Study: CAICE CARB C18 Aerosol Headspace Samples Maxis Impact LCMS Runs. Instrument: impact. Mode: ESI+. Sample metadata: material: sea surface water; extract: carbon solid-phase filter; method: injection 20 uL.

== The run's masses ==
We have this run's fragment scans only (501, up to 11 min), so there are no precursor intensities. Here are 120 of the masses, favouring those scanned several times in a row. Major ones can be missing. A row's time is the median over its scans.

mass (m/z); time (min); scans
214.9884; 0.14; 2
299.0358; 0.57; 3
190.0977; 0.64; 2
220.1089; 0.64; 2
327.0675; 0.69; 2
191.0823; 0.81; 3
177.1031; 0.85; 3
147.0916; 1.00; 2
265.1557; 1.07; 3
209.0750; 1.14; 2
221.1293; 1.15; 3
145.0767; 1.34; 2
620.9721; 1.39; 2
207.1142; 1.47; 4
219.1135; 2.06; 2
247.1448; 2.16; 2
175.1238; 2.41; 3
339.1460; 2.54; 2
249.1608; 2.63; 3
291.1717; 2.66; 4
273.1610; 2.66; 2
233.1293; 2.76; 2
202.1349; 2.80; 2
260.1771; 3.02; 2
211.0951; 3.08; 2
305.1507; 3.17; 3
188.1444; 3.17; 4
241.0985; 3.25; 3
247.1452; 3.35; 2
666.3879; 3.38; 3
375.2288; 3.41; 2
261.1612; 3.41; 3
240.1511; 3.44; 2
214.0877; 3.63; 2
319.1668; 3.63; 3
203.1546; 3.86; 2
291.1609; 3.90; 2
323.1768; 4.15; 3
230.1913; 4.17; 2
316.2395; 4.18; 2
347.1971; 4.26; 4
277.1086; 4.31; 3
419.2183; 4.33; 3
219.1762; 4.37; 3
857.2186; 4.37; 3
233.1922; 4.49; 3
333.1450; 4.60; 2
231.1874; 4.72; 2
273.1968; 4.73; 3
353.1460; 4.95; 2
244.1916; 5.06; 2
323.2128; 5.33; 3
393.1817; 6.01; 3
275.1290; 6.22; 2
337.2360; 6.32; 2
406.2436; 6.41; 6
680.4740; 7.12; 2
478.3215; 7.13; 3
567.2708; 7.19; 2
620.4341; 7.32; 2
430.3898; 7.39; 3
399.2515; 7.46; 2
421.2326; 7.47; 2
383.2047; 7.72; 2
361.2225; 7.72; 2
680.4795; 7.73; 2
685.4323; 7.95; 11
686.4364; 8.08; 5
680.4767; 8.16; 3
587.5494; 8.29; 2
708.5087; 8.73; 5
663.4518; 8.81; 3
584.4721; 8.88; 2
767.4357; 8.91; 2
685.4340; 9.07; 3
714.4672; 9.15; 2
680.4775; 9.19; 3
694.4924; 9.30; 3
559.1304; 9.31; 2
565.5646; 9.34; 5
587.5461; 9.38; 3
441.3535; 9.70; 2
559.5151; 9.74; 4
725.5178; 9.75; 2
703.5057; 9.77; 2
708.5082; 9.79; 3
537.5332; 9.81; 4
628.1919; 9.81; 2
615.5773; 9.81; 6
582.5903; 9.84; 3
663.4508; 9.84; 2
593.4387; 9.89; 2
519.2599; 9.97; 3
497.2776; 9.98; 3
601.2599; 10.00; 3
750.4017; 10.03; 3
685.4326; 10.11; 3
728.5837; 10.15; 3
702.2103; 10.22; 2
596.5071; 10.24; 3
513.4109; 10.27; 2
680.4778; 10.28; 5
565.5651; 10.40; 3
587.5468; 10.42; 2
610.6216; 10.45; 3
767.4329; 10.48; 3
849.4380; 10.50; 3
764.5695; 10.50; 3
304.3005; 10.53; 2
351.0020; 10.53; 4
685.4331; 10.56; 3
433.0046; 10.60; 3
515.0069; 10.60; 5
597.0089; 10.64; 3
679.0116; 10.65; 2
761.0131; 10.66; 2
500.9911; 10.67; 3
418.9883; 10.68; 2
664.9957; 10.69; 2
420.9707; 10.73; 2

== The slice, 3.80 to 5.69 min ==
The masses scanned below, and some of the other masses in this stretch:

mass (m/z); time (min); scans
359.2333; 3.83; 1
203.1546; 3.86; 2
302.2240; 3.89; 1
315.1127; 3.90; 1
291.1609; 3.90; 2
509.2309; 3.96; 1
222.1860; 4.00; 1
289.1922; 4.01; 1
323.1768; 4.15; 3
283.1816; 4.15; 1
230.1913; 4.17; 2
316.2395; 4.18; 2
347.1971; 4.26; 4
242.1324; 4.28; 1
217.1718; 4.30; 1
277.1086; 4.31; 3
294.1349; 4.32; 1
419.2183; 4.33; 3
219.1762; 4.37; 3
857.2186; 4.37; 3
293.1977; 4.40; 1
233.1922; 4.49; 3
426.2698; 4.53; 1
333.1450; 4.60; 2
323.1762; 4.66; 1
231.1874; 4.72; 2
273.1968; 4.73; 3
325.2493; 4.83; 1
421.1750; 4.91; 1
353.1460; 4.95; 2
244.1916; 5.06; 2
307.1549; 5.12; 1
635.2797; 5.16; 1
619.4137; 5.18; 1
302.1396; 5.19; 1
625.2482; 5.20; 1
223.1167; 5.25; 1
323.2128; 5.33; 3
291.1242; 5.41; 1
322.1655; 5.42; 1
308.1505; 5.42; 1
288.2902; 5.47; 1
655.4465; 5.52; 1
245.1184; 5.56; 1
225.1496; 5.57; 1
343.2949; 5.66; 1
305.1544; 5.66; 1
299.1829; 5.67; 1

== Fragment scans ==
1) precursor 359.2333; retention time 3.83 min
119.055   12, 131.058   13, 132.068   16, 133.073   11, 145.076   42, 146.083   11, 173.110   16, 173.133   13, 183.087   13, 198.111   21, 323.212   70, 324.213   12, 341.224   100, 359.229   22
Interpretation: Best ion formula, uncertain: C21H31N2O3+. Estimated probability 0.69.
Annotated peaks:
  m/z 341.224 C21H29N2O2+ (H2O lost)
  m/z 323.212 C21H27N2O+ (2 H2O lost)
  m/z 198.111 C10H16NO3+
  m/z 173.133 C13H17+
  m/z 145.076 C9H9N2+

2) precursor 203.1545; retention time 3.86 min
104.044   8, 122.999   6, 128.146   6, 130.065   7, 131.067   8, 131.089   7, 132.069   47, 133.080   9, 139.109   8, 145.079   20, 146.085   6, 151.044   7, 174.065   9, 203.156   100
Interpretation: The ion is C13H19N2+. This scan alone may not settle the call.

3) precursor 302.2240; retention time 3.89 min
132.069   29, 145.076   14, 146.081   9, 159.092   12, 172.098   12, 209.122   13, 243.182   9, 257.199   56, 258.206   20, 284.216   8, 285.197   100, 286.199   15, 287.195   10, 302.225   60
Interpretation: Likely formula C18H27N3O ([M+H]+, ion C18H28N3O+). This scan alone may not settle the call. Estimated probability 0.86.
Annotated peaks:
  m/z 302.225 C18H28N3O+ precursor
  m/z 285.197 C18H25N2O+ (NH3 lost)
  m/z 257.199 C17H25N2+ (CH3NO lost)
  m/z 159.092 C10H11N2+
  m/z 145.076 C9H9N2+
Chance of each structure for C18H27N3O [M+H]+:
  NC(=O)CCCCCCCCCCc1nc2ccccc2[nH]1 (in silico), p=0.17
  none of these, p=0.83

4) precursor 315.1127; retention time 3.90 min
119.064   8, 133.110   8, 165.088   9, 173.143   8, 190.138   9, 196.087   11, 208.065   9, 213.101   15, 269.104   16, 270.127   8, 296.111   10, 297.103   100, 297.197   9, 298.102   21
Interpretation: Best ion formula, uncertain: C17H16FN2O3+. Estimated probability 0.54.
Annotated peaks:
  m/z 297.103 C17H14FN2O2+ (H2O lost)

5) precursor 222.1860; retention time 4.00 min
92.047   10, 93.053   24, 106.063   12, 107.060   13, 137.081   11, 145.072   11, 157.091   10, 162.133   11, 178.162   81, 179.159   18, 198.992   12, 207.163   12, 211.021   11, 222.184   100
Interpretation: Best ion formula, uncertain: C14H24NO+. Much of the strong signal is not assigned to this ion.

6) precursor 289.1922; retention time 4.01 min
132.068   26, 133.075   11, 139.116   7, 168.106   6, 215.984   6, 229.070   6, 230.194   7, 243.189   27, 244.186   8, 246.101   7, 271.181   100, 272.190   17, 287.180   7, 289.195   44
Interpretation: Best ion formula, uncertain: C17H25N2O2+. Estimated probability 0.51.
Annotated peaks:
  m/z 271.181 C17H23N2O+ (H2O lost)
  m/z 133.075 C8H9N2+

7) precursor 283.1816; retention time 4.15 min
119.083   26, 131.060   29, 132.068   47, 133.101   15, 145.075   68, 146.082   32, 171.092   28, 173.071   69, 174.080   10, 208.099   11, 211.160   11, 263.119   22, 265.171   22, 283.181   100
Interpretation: Neutral losses: H2O to 265.171. Formula candidates: C18H23N2O+ 0.12.

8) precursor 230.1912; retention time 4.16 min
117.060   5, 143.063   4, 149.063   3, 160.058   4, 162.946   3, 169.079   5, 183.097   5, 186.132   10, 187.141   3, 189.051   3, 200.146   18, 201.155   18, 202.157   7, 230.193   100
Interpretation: Best ion formula, uncertain: C16H24N+. This scan alone may not settle the call.

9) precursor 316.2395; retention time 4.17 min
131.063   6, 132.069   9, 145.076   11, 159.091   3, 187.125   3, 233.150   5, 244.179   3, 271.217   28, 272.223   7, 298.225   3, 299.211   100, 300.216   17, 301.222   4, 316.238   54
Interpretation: Likely formula C19H29N3O ([M+H]+, ion C19H30N3O+). Estimated probability 0.95.
Annotated peaks:
  m/z 316.238 C19H30N3O+ precursor
  m/z 299.211 C19H27N2O+ (NH3 lost)
  m/z 271.217 C18H27N2+ (CH3NO lost)
  m/z 145.076 C9H9N2+
Chance of each structure for C19H29N3O [M+H]+:
  NC(=O)CCCCCCCCCCCc1nc2ccccc2[nH]1 (in silico), p=0.21
  none of these, p=0.79

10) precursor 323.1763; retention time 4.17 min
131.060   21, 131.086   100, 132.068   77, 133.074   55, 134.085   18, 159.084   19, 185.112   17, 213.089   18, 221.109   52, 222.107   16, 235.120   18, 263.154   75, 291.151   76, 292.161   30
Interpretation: Neutral losses: CH4O to 291.151, C2H4O2 to 263.154.

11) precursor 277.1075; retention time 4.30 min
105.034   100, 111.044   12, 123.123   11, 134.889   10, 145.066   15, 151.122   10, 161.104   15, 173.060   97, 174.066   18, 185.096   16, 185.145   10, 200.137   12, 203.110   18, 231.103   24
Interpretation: Best ion formula, uncertain: C15H17O5+. Estimated probability 0.62.
Annotated peaks:
  m/z 231.103 C14H15O3+ (CH2O2 lost)
  m/z 185.096 C13H13O+ (C2H4O4 lost)
  m/z 173.060 C11H9O2+
  m/z 145.066 C10H9O+
  m/z 111.044 C6H7O2+
  m/z 105.034 C7H5O+

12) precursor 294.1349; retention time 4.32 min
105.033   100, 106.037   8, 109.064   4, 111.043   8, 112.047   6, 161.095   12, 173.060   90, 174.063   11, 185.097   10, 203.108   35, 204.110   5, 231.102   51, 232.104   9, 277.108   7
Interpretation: Best ion formula, uncertain: C15H20NO5+. Estimated probability 0.67.
Annotated peaks:
  m/z 277.108 C15H17O5+ (NH3 lost)
  m/z 231.102 C14H15O3+ (CH5NO2 lost)
  m/z 203.108 C13H15O2+ (C2H5NO3 lost)
  m/z 185.097 C13H13O+
  m/z 173.060 C11H9O2+
  m/z 161.095 C11H13O+
  m/z 111.043 C6H7O2+
  m/z 109.064 C7H9O+
  m/z 105.033 C7H5O+

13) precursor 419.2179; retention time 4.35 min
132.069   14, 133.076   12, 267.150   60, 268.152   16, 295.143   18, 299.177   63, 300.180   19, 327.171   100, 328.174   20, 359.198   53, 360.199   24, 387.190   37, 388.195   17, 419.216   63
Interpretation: Neutral losses: CH4O to 387.190, C2H4O2 to 359.198.

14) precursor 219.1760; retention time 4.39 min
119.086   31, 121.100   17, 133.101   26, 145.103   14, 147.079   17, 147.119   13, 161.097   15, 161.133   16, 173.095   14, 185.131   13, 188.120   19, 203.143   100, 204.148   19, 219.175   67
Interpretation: The ion is C15H23O+. This scan alone may not settle the call. Estimated probability 0.96.
Annotated peaks:
  m/z 219.175 C15H23O+ precursor
  m/z 203.143 C14H19O+ (CH4 lost)
  m/z 185.131 C14H17+
  m/z 161.133 C12H17+ (C3H6O lost)
  m/z 161.097 C11H13O+ (C4H10 lost)
  m/z 147.079 C10H11O+ (C5H12 lost)
  m/z 145.103 C11H13+ (C4H10O lost)
  m/z 133.101 C10H13+ (C5H10O lost)
  m/z 121.100 C9H13+ (C6H10O lost)
  m/z 119.086 C9H11+
Chance of each structure for C15H24O2 [M+H-H2O]+:
  3,5-Di-tert-butyl-4-hydroxybenzyl alcohol, CC(C)(C)c1cc(CO)cc(C(C)(C)C)c1O, p=0.14
  none of these, p=0.86

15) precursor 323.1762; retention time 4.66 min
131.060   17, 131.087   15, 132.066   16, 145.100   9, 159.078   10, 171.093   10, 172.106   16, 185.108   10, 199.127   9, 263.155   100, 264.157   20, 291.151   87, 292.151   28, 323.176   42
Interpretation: Best ion formula, uncertain: C20H23N2O2+. Estimated probability 0.69.
Annotated peaks:
  m/z 323.176 C20H23N2O2+ precursor
  m/z 291.151 C19H19N2O+ (CH4O lost)
  m/z 263.155 C18H19N2+ (C2H4O2 lost)
  m/z 185.108 C12H13N2+
  m/z 171.093 C11H11N2+
  m/z 145.100 C11H13+
  m/z 131.087 C10H11+
  m/z 131.060 C8H7N2+

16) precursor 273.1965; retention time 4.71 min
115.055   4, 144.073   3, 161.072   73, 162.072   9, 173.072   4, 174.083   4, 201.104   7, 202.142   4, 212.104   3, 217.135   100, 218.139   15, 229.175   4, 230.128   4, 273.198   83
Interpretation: Neutral losses: C4H8 to 217.135. Formula candidates: C17H25N2O+ 0.25.

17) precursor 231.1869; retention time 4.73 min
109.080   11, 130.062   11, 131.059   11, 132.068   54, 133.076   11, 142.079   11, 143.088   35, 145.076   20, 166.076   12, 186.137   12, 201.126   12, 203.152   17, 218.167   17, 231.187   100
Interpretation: The ion is C15H23N2+. This scan alone may not settle the call.

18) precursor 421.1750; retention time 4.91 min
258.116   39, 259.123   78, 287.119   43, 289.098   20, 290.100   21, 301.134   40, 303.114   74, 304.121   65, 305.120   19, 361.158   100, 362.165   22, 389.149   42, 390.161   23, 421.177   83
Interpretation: Neutral losses: CH4O to 389.149, C2H4O2 to 361.158, C6H10O5 to 259.123.

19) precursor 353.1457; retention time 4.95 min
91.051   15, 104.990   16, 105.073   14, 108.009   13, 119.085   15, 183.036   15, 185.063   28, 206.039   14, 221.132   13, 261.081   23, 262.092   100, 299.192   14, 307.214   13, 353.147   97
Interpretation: Tentatively Benzyltriphenylphosphonium, c1ccc(C[P+](c2ccccc2)(c2ccccc2)c2ccccc2)cc1 (C25H22P, [M]+).

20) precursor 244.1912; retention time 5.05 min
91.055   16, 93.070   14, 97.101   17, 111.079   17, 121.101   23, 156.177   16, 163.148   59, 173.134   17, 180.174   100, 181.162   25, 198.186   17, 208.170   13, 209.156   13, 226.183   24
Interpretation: Likely formula C13H25NO3 ([M+H]+, ion C13H26NO3+). Estimated probability 0.95.
Annotated peaks:
  m/z 209.156 C13H21O2+ (H2O + NH3 lost)
  m/z 208.170 C13H22NO+ (2 H2O lost)
  m/z 198.186 C12H24NO+ (CH2O2 lost)
  m/z 180.174 C12H22N+ (CH2O2 + H2O lost)
  m/z 173.134 C13H17+
  m/z 163.148 C12H19+
  m/z 121.101 C9H13+
  m/z 111.079 C7H11O+
  m/z 97.101 C7H13+
  m/z 93.070 C7H9+
  m/z 91.055 C7H7+
Chance of each structure for C13H25NO3 [M+H]+:
  13-amino-13-oxotridecanoic acid, NC(=O)CCCCCCCCCCCC(=O)O (in silico), p=0.18
  12-(methylamino)-12-oxododecanoic acid, CNC(=O)CCCCCCCCCCC(=O)O, p=0.03
  none of these, p=0.79

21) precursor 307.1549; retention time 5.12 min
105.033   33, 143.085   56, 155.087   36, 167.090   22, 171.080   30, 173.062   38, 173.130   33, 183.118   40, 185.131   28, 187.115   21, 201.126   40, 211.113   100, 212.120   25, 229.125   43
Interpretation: Likely formula C17H22O5 ([M+H]+, ion C17H23O5+). Estimated probability 0.71.
Annotated peaks:
  m/z 229.125 C15H17O2+ (C2H6O3 lost)
  m/z 211.113 C15H15O+
  m/z 201.126 C14H17O+
  m/z 185.131 C14H17+
  m/z 183.118 C14H15+
  m/z 173.062 C11H9O2+
  m/z 171.080 C12H11O+
  m/z 167.090 C6H15O5+
  m/z 155.087 C12H11+
  m/z 143.085 C11H11+
  m/z 105.033 C7H5O+

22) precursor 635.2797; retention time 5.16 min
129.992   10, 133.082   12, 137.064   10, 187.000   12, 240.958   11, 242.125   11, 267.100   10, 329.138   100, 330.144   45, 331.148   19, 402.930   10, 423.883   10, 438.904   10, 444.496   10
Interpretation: Appears at about the same time as scan 21, and the two masses fit one molecule, C17H22O5, as [M+H]+ there and [2M+Na]+ here. That would make the ion C34H44NaO10+.

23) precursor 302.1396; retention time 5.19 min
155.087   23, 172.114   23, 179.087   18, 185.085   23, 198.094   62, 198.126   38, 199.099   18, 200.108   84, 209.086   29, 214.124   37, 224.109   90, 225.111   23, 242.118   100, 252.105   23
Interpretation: Best ion formula, uncertain: C17H20NO4+. Estimated probability 0.84.
Annotated peaks:
  m/z 252.105 C16H14NO2+
  m/z 242.118 C15H16NO2+ (C2H4O2 lost)
  m/z 224.109 C15H14NO+ (C2H6O3 lost)
  m/z 214.124 C14H16NO+ (C3H4O3 lost)
  m/z 200.108 C13H14NO+
  m/z 198.126 C14H16N+
  m/z 179.087 C14H11+
  m/z 172.114 C12H14N+
  m/z 155.087 C12H11+
Chance of each structure for C17H19NO4 [M+H]+:
  2-(1,8-diethyl-4-oxo-9H-pyrano[3,4-b]indol-1-yl)acetic acid, CCc1cccc2c3c([nH]c12)C(CC)(CC(=O)O)OCC3=O, p=0.14
  Noroxycodone, COc1ccc2c3c1OC1C(=O)CCC4(O)C(C2)NCCC314, p=0.08
  none of these, p=0.78

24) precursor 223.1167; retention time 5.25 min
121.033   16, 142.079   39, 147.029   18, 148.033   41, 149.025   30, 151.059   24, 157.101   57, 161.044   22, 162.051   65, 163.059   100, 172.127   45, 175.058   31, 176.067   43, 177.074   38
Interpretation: Neutral losses: C2H6O to 177.074. Formula candidates: C13H19OS+ 0.10.

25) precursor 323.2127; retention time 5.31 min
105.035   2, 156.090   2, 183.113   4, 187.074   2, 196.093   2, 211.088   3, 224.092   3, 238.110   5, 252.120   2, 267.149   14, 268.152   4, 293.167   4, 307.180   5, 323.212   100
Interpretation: Likely formula C21H26N2O ([M+H]+, ion C21H27N2O+). This scan alone may not settle the call. Estimated probability 0.74.
Annotated peaks:
  m/z 323.212 C21H27N2O+ precursor
  m/z 307.180 C20H23N2O+ (CH4 lost)
  m/z 293.167 C19H21N2O+ (C2H6 lost)
  m/z 267.149 C17H19N2O+ (C4H8 lost)
  m/z 211.088 C13H11N2O+
  m/z 105.035 C7H5O+

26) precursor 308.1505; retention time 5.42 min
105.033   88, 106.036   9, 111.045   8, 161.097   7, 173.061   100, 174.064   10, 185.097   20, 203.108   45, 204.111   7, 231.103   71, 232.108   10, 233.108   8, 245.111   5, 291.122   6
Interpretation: Best ion formula, uncertain: C16H22NO5+. Estimated probability 0.63.
Annotated peaks:
  m/z 291.122 C16H19O5+ (NH3 lost)
  m/z 231.103 C14H15O3+ (C2H7NO2 lost)
  m/z 203.108 C13H15O2+
  m/z 185.097 C13H13O+
  m/z 173.061 C11H9O2+
  m/z 161.097 C11H13O+
  m/z 111.045 C6H7O2+
  m/z 105.033 C7H5O+

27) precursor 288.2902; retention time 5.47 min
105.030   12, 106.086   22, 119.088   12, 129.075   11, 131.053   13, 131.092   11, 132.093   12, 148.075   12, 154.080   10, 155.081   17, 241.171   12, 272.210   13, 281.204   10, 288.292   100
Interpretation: The ion is C17H38NO2+. This scan alone may not settle the call. Much of the strong signal is not assigned to this ion.

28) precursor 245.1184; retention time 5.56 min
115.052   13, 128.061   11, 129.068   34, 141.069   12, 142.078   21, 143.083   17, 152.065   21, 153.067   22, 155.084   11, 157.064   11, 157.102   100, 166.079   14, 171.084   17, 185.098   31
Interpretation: Best ion formula, uncertain: C15H17O3+. Estimated probability 0.61.
Annotated peaks:
  m/z 185.098 C13H13O+ (C2H4O2 lost)
  m/z 157.102 C12H13+ (C3H4O3 lost)
  m/z 157.064 C11H9O+ (C4H8O2 lost)
  m/z 141.069 C11H9+
  m/z 129.068 C10H9+

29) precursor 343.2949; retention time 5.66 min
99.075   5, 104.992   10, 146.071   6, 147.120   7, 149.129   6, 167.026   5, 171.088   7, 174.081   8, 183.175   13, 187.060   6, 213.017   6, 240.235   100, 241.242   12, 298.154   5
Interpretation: Best ion formula, uncertain: C19H39N2O3+. Estimated probability 0.90.
Annotated peaks:
  m/z 240.235 C15H30NO+
  m/z 183.175 C12H23O+
  m/z 149.129 C6H17N2O2+

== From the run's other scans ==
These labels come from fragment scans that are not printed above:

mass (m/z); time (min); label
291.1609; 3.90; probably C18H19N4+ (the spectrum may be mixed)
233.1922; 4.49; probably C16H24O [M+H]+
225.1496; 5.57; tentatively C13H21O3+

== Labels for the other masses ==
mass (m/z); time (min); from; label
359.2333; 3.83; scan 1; tentatively C21H31N2O3+
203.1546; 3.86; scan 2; probably C13H19N2+
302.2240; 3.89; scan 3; probably C18H27N3O [M+H]+
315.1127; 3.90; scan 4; tentatively C17H16FN2O3+
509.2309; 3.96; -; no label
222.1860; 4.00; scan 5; tentatively C14H24NO+ (the spectrum may be mixed)
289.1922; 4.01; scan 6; tentatively C17H25N2O2+
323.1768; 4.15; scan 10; no label
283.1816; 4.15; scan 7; no label
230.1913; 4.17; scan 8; tentatively C16H24N+
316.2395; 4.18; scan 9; probably C19H29N3O [M+H]+
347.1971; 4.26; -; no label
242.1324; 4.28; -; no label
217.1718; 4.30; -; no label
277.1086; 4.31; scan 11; tentatively C15H17O5+
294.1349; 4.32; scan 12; tentatively C15H20NO5+
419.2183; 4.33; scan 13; no label
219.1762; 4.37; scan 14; probably C15H23O+
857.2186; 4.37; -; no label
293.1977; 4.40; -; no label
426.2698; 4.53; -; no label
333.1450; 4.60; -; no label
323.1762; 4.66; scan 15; tentatively C20H23N2O2+
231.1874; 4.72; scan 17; probably C15H23N2+
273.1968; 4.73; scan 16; no label
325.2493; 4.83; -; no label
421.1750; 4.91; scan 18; no label
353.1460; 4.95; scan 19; tentatively Benzyltriphenylphosphonium, C25H22P [M]+, usually a lab contaminant
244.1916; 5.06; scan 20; probably C13H25NO3 [M+H]+
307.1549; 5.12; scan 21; probably C17H22O5 [M+H]+
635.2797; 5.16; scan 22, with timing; probably [2M+Na]+ of the molecule that gives 307.1549 (C17H22O5)
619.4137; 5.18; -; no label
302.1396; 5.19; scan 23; tentatively C17H20NO4+
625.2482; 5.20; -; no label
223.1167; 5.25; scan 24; no label
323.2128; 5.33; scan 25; probably C21H26N2O [M+H]+
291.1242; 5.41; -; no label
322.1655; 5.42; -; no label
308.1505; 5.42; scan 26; tentatively C16H22NO5+
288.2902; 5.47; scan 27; probably C17H38NO2+ (the spectrum may be mixed)
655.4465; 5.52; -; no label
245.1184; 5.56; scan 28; tentatively C15H17O3+
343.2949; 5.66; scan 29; tentatively C19H39N2O3+
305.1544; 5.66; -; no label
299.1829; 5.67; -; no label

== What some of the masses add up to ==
- At 5.12 min, 2 masses probably come from one molecule, C17H22O5: 307.1549 [M+H]+ and 635.2797 [2M+Na]+.